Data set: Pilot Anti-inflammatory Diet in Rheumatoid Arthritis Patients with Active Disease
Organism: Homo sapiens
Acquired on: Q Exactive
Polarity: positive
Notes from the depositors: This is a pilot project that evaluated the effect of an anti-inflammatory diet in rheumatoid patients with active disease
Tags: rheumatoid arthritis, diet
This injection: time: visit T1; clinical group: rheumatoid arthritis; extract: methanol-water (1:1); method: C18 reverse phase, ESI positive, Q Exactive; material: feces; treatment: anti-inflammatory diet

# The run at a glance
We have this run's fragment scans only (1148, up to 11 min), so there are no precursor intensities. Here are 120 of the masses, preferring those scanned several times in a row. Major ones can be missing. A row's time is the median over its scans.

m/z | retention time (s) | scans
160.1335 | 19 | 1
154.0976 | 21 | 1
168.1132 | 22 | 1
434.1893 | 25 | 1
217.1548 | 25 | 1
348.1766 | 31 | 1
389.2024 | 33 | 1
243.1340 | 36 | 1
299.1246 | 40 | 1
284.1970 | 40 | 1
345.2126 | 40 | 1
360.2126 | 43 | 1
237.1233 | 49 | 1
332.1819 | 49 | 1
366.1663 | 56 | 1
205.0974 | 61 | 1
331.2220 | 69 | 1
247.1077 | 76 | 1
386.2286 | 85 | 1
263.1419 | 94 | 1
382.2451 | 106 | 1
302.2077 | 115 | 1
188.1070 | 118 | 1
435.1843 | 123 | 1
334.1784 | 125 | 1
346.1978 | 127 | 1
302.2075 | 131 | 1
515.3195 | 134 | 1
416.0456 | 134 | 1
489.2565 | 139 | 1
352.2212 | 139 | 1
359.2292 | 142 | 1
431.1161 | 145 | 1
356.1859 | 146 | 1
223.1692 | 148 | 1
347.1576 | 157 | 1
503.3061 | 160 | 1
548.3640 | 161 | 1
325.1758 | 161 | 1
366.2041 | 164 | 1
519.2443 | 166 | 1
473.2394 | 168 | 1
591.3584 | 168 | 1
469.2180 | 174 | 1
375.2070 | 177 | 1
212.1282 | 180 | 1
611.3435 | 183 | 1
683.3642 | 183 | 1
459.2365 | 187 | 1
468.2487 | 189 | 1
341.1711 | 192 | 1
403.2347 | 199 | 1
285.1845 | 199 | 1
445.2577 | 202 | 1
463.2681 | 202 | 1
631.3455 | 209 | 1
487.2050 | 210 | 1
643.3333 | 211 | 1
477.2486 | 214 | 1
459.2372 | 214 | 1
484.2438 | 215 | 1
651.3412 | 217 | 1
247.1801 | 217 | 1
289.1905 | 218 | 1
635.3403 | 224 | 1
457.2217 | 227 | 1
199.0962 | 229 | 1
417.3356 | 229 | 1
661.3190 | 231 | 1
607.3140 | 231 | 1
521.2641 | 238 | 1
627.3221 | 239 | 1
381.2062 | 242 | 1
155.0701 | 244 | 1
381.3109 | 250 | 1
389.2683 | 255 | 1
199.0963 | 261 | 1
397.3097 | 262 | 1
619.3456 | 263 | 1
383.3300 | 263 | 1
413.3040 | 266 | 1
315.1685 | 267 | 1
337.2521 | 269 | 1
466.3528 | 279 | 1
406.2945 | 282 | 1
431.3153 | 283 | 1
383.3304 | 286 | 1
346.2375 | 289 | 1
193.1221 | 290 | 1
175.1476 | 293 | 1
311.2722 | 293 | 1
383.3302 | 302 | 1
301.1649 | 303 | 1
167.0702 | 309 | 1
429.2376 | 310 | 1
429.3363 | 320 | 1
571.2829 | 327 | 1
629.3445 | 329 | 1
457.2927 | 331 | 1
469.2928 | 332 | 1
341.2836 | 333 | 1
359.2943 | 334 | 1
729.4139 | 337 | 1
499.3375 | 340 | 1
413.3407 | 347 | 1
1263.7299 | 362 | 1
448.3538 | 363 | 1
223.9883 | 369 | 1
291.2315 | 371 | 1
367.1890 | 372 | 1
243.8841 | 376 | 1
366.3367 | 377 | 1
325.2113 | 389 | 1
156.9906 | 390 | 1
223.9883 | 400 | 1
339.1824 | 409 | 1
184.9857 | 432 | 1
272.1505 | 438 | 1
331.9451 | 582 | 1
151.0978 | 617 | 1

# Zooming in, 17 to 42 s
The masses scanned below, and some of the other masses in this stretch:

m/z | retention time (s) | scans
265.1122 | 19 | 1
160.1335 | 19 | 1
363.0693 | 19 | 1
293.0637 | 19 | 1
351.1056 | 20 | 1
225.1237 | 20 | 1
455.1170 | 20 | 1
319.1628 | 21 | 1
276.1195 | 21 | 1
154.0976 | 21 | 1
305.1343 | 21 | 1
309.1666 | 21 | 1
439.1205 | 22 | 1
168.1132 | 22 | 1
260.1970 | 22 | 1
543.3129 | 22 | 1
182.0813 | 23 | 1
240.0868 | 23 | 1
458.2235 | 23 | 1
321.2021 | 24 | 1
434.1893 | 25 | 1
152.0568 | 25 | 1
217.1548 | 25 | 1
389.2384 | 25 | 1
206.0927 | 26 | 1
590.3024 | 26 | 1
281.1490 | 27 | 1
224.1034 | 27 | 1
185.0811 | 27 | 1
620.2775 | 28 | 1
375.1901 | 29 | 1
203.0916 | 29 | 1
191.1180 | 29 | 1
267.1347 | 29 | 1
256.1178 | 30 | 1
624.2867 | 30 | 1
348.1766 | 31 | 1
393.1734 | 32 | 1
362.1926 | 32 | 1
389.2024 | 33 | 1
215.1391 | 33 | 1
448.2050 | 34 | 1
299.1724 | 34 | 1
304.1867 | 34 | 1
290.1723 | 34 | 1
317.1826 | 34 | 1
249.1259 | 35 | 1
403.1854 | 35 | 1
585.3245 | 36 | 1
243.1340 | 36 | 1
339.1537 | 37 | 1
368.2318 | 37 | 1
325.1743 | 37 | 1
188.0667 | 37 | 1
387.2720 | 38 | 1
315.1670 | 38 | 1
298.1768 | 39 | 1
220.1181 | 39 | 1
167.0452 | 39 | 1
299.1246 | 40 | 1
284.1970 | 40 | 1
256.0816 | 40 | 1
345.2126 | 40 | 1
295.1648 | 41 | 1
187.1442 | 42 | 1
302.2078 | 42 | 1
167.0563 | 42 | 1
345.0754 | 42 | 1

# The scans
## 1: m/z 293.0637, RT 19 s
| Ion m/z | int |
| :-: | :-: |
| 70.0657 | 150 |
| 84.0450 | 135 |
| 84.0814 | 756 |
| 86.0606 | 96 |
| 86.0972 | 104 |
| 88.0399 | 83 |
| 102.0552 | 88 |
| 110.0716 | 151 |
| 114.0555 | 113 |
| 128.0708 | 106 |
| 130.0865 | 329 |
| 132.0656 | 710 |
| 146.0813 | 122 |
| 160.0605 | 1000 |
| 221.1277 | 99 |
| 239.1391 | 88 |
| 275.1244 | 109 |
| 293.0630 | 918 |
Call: By mass alone: 132.0656 C5H10NO3+, 130.0865 C6H12NO2+, 110.0716 C5H8N3+, 84.0814 C5H10N+, 70.0657 C4H8N+.

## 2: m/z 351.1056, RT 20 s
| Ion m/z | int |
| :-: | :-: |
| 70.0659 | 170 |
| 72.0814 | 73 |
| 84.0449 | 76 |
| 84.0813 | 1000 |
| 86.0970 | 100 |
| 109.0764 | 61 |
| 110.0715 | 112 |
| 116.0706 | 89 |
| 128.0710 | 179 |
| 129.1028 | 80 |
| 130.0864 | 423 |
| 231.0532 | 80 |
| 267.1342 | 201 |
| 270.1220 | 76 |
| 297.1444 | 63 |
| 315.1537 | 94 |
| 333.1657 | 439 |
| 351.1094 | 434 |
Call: By mass alone: 130.0864 C6H12NO2+, 128.0710 C6H10NO2+, 110.0715 C5H8N3+, 84.0813 C5H10N+, 70.0659 C4H8N+.

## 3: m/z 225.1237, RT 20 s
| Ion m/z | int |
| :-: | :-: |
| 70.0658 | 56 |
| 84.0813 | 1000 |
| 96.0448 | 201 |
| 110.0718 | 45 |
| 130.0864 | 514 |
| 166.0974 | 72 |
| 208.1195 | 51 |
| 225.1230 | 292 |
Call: Fragment formulas: 130.0864 C6H12NO2+, 96.0448 C5H6NO+, 84.0813 C5H10N+, 70.0658 C4H8N+. Ion formula C11H17N2O3+; adduct and structure open. Class: Carboxylic acids and derivatives.

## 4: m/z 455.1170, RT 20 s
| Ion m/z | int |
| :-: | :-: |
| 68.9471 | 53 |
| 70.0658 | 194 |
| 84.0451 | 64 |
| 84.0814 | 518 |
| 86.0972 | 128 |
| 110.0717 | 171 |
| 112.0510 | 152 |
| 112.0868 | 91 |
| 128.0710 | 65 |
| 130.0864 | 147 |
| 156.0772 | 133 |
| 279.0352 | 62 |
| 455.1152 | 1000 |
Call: By mass alone: 130.0864 C6H12NO2+, 112.0510 C4H6N3O+, 110.0717 C5H8N3+, 84.0814 C5H10N+, 70.0658 C4H8N+. Ranked ion formulas (unconfirmed): C14H24N4O11P+, score 0.45; C25H19N4O3S+, score 0.12.

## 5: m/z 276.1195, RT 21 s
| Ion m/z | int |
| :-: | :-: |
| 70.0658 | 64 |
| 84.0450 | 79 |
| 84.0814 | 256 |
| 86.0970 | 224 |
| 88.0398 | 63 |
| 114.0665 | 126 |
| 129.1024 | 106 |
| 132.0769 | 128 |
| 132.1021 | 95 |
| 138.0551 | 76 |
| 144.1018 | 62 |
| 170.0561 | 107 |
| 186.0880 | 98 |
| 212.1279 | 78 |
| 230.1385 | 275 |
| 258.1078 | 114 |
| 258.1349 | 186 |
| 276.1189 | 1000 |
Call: Losses from the precursor: C6H10O5 to 114.0665. Ion formula probably C10H18N3O6+. A better scan would help confirm this.

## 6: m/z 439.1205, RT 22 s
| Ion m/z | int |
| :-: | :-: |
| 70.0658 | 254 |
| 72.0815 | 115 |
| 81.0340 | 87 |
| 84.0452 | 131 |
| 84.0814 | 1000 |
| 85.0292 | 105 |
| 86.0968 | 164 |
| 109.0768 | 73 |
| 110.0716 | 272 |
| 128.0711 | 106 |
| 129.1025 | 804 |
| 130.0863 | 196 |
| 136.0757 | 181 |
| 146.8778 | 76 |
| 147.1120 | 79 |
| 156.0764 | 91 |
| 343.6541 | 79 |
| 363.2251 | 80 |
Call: By mass alone: 130.0863 C6H12NO2+, 129.1025 C6H13N2O+, 110.0716 C5H8N3+, 84.0814 C5H10N+, 70.0658 C4H8N+. Ranked ion formulas (unconfirmed): C16H19N6O9+, score 0.39.

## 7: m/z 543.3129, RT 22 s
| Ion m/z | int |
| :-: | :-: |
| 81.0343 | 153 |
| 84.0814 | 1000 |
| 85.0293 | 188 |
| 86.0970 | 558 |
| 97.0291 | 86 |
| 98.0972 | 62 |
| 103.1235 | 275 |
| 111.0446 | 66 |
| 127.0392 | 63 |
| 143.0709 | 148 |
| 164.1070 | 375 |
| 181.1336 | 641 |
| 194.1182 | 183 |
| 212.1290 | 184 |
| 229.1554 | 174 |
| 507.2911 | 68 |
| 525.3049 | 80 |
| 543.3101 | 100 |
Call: By mass alone: 143.0709 C7H11O3+, 103.1235 C5H15N2+, 86.0970 C5H12N+, 84.0814 C5H10N+, 81.0343 C5H5O+. Ranked ion formulas (unconfirmed): C23H47N2O12+, score 0.33; C24H43N6O8+, score 0.27.

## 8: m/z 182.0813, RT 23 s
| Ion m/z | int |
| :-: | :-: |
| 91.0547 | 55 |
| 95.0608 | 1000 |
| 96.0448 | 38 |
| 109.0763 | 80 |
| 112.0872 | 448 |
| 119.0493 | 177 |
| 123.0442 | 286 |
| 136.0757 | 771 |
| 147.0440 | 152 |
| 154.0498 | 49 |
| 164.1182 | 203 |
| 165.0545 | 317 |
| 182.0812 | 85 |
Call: Losses from the precursor: NH3 to 165.0545, H2O + NH3 to 147.0440, CH2O2 to 136.0757. Assigned ions: 165.0545 C9H9O3+, 136.0757 C8H10NO+, 123.0442 C7H7O2+. Ion formula C9H12NO3+; adduct and structure open. Class: Carboxylic acids and derivatives.

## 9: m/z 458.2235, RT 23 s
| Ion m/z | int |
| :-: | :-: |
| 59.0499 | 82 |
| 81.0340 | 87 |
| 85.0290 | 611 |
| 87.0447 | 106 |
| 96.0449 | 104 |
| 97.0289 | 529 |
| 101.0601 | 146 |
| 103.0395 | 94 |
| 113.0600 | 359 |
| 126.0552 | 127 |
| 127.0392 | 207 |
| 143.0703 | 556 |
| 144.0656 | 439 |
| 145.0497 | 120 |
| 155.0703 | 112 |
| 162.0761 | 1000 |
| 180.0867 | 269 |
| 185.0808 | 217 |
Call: Assigned product ions: 162.0761 C6H12NO4+, 144.0656 C6H10NO3+, 143.0703 C7H11O3+, 113.0600 C6H9O2+, 97.0289 C5H5O2+, 85.0290 C4H5O2+. Ion formula probably C18H36NO12+.

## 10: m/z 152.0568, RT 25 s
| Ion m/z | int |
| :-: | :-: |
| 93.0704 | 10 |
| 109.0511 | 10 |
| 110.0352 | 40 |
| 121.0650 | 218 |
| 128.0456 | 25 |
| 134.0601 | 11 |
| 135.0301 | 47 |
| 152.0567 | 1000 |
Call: Losses from the precursor: NH3 to 135.0301. Fragments: 135.0301 C5H3N4O+, 110.0352 C4H4N3O+. Ion formula C5H6N5O+; adduct and structure open.

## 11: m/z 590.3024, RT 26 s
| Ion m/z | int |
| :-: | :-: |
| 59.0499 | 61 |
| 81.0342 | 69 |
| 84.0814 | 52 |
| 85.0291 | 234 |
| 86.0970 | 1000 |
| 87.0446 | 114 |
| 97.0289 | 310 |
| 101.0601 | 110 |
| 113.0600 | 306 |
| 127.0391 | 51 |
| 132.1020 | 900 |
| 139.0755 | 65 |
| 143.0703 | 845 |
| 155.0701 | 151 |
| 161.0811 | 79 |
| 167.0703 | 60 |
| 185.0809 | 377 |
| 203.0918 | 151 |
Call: By mass alone: 143.0703 C7H11O3+, 132.1020 C6H14NO2+, 113.0600 C6H9O2+, 97.0289 C5H5O2+, 86.0970 C5H12N+. Ranked ion formulas (unconfirmed): C24H48NO15+, score 0.42.

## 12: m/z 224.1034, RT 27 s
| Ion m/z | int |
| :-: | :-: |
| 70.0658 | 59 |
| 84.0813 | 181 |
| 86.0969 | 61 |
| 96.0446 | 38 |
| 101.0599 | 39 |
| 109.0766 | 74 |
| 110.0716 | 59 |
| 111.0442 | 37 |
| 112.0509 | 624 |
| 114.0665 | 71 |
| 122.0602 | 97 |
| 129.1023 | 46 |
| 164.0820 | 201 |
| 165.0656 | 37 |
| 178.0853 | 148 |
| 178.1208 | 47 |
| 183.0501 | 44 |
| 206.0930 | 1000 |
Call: Losses from the precursor: H2O to 206.0930, C2H4O2 to 164.0820. Fragment formulas: 206.0930 C10H12N3O2+, 164.0820 C8H10N3O+, 122.0602 C7H8NO+, 112.0509 C4H6N3O+, 109.0766 C6H9N2+, 84.0813 C5H10N+. C10H14N3O3+; most likely C10H13N3O3 as [M+H]+. No structure assigned.

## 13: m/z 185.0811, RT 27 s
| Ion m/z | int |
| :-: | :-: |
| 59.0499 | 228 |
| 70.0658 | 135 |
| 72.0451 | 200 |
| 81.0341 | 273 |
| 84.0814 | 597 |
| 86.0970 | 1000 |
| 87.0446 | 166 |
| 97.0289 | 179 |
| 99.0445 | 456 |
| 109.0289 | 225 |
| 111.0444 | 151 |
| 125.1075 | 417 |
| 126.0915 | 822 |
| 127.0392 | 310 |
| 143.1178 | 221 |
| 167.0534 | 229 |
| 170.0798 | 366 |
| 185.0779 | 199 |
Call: By mass alone: 127.0392 C6H7O3+, 109.0289 C6H5O2+, 99.0445 C5H7O2+, 81.0341 C5H5O+, 59.0499 C3H7O+.

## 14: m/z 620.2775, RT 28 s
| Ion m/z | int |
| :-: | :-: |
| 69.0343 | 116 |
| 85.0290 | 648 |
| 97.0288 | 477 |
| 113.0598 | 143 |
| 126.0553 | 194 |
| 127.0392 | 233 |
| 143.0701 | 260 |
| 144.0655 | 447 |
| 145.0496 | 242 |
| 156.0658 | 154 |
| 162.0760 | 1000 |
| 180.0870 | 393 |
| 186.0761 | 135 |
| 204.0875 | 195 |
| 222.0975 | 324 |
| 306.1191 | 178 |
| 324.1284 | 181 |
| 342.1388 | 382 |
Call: By mass alone: 144.0655 C6H10NO3+, 127.0392 C6H7O3+, 126.0553 C6H8NO2+, 97.0288 C5H5O2+, 85.0290 C4H5O2+. Ranked ion formulas (unconfirmed): C24H46NO17+, score 0.39.

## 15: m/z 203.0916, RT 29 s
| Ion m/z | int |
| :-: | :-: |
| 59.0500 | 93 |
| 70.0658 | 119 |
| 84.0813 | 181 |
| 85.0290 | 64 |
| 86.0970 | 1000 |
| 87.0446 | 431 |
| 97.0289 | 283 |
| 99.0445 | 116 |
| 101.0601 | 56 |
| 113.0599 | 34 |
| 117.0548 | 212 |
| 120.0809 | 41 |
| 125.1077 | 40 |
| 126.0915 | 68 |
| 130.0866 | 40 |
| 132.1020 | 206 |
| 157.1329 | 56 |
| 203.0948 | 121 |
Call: By mass alone: 117.0548 C5H9O3+, 97.0289 C5H5O2+, 87.0446 C4H7O2+, 84.0813 C5H10N+, 70.0658 C4H8N+.

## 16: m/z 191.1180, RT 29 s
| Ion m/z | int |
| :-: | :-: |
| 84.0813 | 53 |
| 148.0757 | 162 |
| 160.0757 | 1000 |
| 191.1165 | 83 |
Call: Losses from the precursor: CH5N to 160.0757. Peaks explained: 160.0757 C10H10NO+, 148.0757 C9H10NO+, 84.0813 C5H10N+. [M+H]+ of C11H14N2O, probably N-Methylserotonin, CNCCc1c[nH]c2ccc(O)cc12. Class: Indoles and derivatives.
Possible structures for C11H14N2O [M+H]+ (probability):
- N-Methylserotonin, CNCCc1c[nH]c2ccc(O)cc12 (0.77)
- none of these (0.23)

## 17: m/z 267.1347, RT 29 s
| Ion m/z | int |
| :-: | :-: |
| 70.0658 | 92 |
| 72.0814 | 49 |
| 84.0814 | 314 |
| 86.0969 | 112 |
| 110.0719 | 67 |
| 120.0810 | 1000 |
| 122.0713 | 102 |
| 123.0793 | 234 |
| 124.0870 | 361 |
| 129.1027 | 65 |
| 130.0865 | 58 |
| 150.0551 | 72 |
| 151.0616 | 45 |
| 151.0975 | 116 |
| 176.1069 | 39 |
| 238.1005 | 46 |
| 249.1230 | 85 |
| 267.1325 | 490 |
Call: Ion formula probably C13H19N2O4+. A better scan would help confirm this.
Possible structures for C13H18N2O4 [M+H]+ (probability):
- H-Thr-Phe-OH, CC(O)C(N)C(=O)NC(Cc1ccccc1)C(=O)O (0.12)
- none of these (0.88)

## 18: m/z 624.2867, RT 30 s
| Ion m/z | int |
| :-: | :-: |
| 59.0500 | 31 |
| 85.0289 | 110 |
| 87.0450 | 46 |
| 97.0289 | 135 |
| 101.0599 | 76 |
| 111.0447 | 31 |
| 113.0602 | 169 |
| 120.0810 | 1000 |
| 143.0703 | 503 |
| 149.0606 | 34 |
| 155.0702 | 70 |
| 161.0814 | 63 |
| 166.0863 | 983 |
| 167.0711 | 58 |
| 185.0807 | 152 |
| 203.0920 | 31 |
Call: By mass alone: 143.0703 C7H11O3+, 120.0810 C8H10N+, 113.0602 C6H9O2+, 97.0289 C5H5O2+, 85.0289 C4H5O2+. Ranked ion formulas (unconfirmed): C27H46NO15+, score 0.87. The first would be C27H42O15 as [M+NH4]+.

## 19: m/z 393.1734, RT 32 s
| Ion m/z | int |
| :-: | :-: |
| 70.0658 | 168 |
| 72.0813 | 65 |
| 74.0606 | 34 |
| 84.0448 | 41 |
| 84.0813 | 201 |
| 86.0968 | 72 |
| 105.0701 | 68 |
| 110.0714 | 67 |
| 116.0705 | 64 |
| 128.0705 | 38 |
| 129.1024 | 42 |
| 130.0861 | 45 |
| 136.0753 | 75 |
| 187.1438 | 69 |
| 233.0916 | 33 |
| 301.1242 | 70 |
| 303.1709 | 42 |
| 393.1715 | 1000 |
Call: By mass alone: 110.0714 C5H8N3+, 105.0701 C8H9+, 86.0968 C5H12N+, 84.0813 C5H10N+, 70.0658 C4H8N+.

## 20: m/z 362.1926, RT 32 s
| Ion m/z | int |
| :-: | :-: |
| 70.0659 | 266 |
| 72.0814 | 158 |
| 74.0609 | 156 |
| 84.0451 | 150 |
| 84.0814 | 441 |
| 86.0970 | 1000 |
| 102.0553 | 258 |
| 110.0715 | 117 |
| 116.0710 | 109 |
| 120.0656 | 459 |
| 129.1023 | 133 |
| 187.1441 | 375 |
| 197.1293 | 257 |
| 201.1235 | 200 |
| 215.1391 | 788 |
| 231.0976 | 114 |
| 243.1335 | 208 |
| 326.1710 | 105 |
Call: C15H28N3O7+; most likely C15H27N3O7 as [M+H]+. No structure assigned. Class: Polypeptides.
Possible structures for C15H27N3O7 [M+H]+ (probability):
- Leu-Glu-Thr, CC(C)CC(N)C(=O)NC(CCC(=O)O)C(=O)NC(C(=O)O)C(C)O (0.09)
- Ile-Glu-Thr, CCC(C)C(N)C(=O)NC(CCC(=O)O)C(=O)NC(C(=O)O)C(C)O (0.05)
- Leu-Thr-Glu, CC(C)CC(N)C(=O)NC(C(=O)NC(CCC(=O)O)C(=O)O)C(C)O (0.04)
- none of these (0.82)

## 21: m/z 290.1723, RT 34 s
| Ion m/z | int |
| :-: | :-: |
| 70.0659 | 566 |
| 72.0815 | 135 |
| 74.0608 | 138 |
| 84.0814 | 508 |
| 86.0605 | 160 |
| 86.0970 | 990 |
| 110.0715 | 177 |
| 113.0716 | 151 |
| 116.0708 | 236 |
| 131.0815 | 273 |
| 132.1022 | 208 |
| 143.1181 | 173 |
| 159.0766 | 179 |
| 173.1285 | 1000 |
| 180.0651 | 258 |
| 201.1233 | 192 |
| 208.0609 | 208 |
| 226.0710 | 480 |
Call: By mass alone: 131.0815 C5H11N2O2+, 116.0708 C5H10NO2+, 86.0970 C5H12N+, 84.0814 C5H10N+, 70.0659 C4H8N+. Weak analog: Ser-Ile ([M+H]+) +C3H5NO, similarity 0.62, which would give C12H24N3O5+.

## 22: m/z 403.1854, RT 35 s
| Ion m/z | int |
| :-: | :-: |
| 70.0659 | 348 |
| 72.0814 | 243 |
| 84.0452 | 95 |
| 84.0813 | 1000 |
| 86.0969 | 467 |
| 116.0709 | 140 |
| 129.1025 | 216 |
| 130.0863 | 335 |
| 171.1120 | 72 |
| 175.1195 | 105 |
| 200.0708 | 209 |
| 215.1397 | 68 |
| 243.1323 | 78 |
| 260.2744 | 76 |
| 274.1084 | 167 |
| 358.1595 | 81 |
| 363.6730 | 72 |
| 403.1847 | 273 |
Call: By mass alone: 130.0863 C6H12NO2+, 86.0969 C5H12N+, 84.0813 C5H10N+, 72.0814 C4H10N+, 70.0659 C4H8N+.

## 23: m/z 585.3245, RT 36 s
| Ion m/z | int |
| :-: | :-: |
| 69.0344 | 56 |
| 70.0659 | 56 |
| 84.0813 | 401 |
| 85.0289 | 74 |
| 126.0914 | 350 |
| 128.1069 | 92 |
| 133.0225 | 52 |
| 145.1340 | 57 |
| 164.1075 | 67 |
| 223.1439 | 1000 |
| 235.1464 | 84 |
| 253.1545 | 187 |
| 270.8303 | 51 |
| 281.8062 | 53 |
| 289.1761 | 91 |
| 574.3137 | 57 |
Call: Assigned product ions: 289.1761 C13H25N2O5+, 253.1545 C13H21N2O3+, 223.1439 C12H19N2O2+, 128.1069 C7H14NO+, 126.0914 C7H12NO+, 84.0813 C5H10N+. Ion formula probably C25H49N2O13+.

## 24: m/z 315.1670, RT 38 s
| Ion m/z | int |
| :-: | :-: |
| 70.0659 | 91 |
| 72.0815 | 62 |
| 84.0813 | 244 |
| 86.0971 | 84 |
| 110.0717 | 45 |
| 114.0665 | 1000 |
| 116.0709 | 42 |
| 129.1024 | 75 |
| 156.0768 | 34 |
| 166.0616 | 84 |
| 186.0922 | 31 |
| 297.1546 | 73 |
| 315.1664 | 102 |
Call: Ion formula probably C16H24N2NaO3+. This ion alone may not settle the call.

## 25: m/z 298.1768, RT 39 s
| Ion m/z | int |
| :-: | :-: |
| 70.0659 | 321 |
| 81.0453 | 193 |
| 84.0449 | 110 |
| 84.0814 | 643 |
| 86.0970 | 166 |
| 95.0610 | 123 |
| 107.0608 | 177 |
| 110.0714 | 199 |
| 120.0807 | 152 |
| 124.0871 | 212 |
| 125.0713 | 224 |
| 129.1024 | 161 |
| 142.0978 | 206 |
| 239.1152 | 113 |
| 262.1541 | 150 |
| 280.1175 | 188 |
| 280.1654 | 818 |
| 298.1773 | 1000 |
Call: Fragments: 280.1654 C14H22N3O3+, 84.0814 C5H10N+, 70.0659 C4H8N+. C14H24N3O4+; most likely C14H23N3O4 as [M+H]+. No structure assigned. Class: Fatty Acyls.
Possible structures for C14H23N3O4 [M+H]+ (probability):
- O=C(O)CCCCCCC(=O)NC(CO)Cc1cnc[nH]1 (in silico) (0.20)
- none of these (0.80)

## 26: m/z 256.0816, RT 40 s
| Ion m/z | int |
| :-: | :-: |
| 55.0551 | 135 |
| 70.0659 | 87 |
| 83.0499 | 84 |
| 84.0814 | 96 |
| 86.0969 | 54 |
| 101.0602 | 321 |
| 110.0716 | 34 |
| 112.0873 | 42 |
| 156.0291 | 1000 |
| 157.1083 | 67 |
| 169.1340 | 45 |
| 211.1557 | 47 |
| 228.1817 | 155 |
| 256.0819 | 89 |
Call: Assigned ions: 156.0291 C6H6NO4+, 101.0602 C5H9O2+, 55.0551 C4H7+. C11H14NO6+; most likely C11H13NO6 as [M+H]+. No structure assigned.

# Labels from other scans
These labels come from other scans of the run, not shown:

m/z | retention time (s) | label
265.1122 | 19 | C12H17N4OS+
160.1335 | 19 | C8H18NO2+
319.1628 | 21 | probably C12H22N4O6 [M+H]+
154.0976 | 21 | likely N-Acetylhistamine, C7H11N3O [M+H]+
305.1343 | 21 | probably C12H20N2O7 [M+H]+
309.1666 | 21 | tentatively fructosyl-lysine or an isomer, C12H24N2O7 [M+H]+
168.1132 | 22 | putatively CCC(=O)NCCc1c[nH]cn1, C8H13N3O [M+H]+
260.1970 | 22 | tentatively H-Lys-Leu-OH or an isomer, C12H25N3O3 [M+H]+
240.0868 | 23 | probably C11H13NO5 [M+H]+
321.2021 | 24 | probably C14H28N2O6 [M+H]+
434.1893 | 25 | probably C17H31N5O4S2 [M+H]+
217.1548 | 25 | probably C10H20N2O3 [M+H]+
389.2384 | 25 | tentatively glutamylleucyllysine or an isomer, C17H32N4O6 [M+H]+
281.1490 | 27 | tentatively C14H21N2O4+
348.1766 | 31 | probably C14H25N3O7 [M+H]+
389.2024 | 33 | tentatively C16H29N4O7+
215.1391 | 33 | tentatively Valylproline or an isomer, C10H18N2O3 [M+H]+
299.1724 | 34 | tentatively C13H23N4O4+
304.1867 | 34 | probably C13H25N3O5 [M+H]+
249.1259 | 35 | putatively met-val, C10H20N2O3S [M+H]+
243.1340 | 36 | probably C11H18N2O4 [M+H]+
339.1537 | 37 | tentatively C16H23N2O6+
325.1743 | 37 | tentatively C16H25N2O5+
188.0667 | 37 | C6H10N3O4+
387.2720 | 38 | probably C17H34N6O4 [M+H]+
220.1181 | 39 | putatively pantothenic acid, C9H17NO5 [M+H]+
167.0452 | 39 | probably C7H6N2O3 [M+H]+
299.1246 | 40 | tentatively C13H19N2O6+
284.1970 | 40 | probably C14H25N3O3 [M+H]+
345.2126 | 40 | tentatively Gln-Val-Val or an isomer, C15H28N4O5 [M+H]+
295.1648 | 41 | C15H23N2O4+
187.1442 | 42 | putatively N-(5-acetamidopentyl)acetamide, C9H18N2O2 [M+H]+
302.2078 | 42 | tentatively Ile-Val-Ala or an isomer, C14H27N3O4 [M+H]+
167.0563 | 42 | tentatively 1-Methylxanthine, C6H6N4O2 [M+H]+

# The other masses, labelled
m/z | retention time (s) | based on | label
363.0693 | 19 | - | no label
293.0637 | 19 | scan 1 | no label
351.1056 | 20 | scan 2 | no label
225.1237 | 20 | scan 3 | C11H17N2O3+
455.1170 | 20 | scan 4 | no label
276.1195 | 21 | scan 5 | tentatively C10H18N3O6+
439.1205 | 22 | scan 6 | no label
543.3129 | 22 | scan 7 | no label
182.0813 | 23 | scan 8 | C9H12NO3+
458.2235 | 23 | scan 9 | tentatively C18H36NO12+
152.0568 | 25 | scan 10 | probably C5H6N5O+
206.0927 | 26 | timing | probably [M+H-H2O]+ of the molecule that gives 224.1034 (C10H13N3O3)
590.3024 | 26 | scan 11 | no label
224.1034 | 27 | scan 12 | probably C10H13N3O3 [M+H]+
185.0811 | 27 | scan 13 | no label
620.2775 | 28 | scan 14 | no label
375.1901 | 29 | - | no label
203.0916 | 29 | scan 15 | no label
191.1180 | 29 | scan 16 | likely N-Methylserotonin, C11H14N2O [M+H]+
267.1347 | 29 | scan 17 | tentatively C13H19N2O4+
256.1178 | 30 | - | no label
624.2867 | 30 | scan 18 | no label
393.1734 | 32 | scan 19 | no label
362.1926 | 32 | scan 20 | probably C15H27N3O7 [M+H]+
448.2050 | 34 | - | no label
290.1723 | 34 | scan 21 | no label
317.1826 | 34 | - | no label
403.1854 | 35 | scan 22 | no label
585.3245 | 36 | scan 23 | tentatively C25H49N2O13+
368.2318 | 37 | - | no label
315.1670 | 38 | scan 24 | tentatively C16H24N2NaO3+
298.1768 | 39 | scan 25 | probably C14H23N3O4 [M+H]+
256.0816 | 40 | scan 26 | probably C11H13NO6 [M+H]+
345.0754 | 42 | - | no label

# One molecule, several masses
- At 27 s, 2 masses probably come from one molecule, C10H13N3O3: 224.1034 [M+H]+ and 206.0927 [M+H-H2O]+.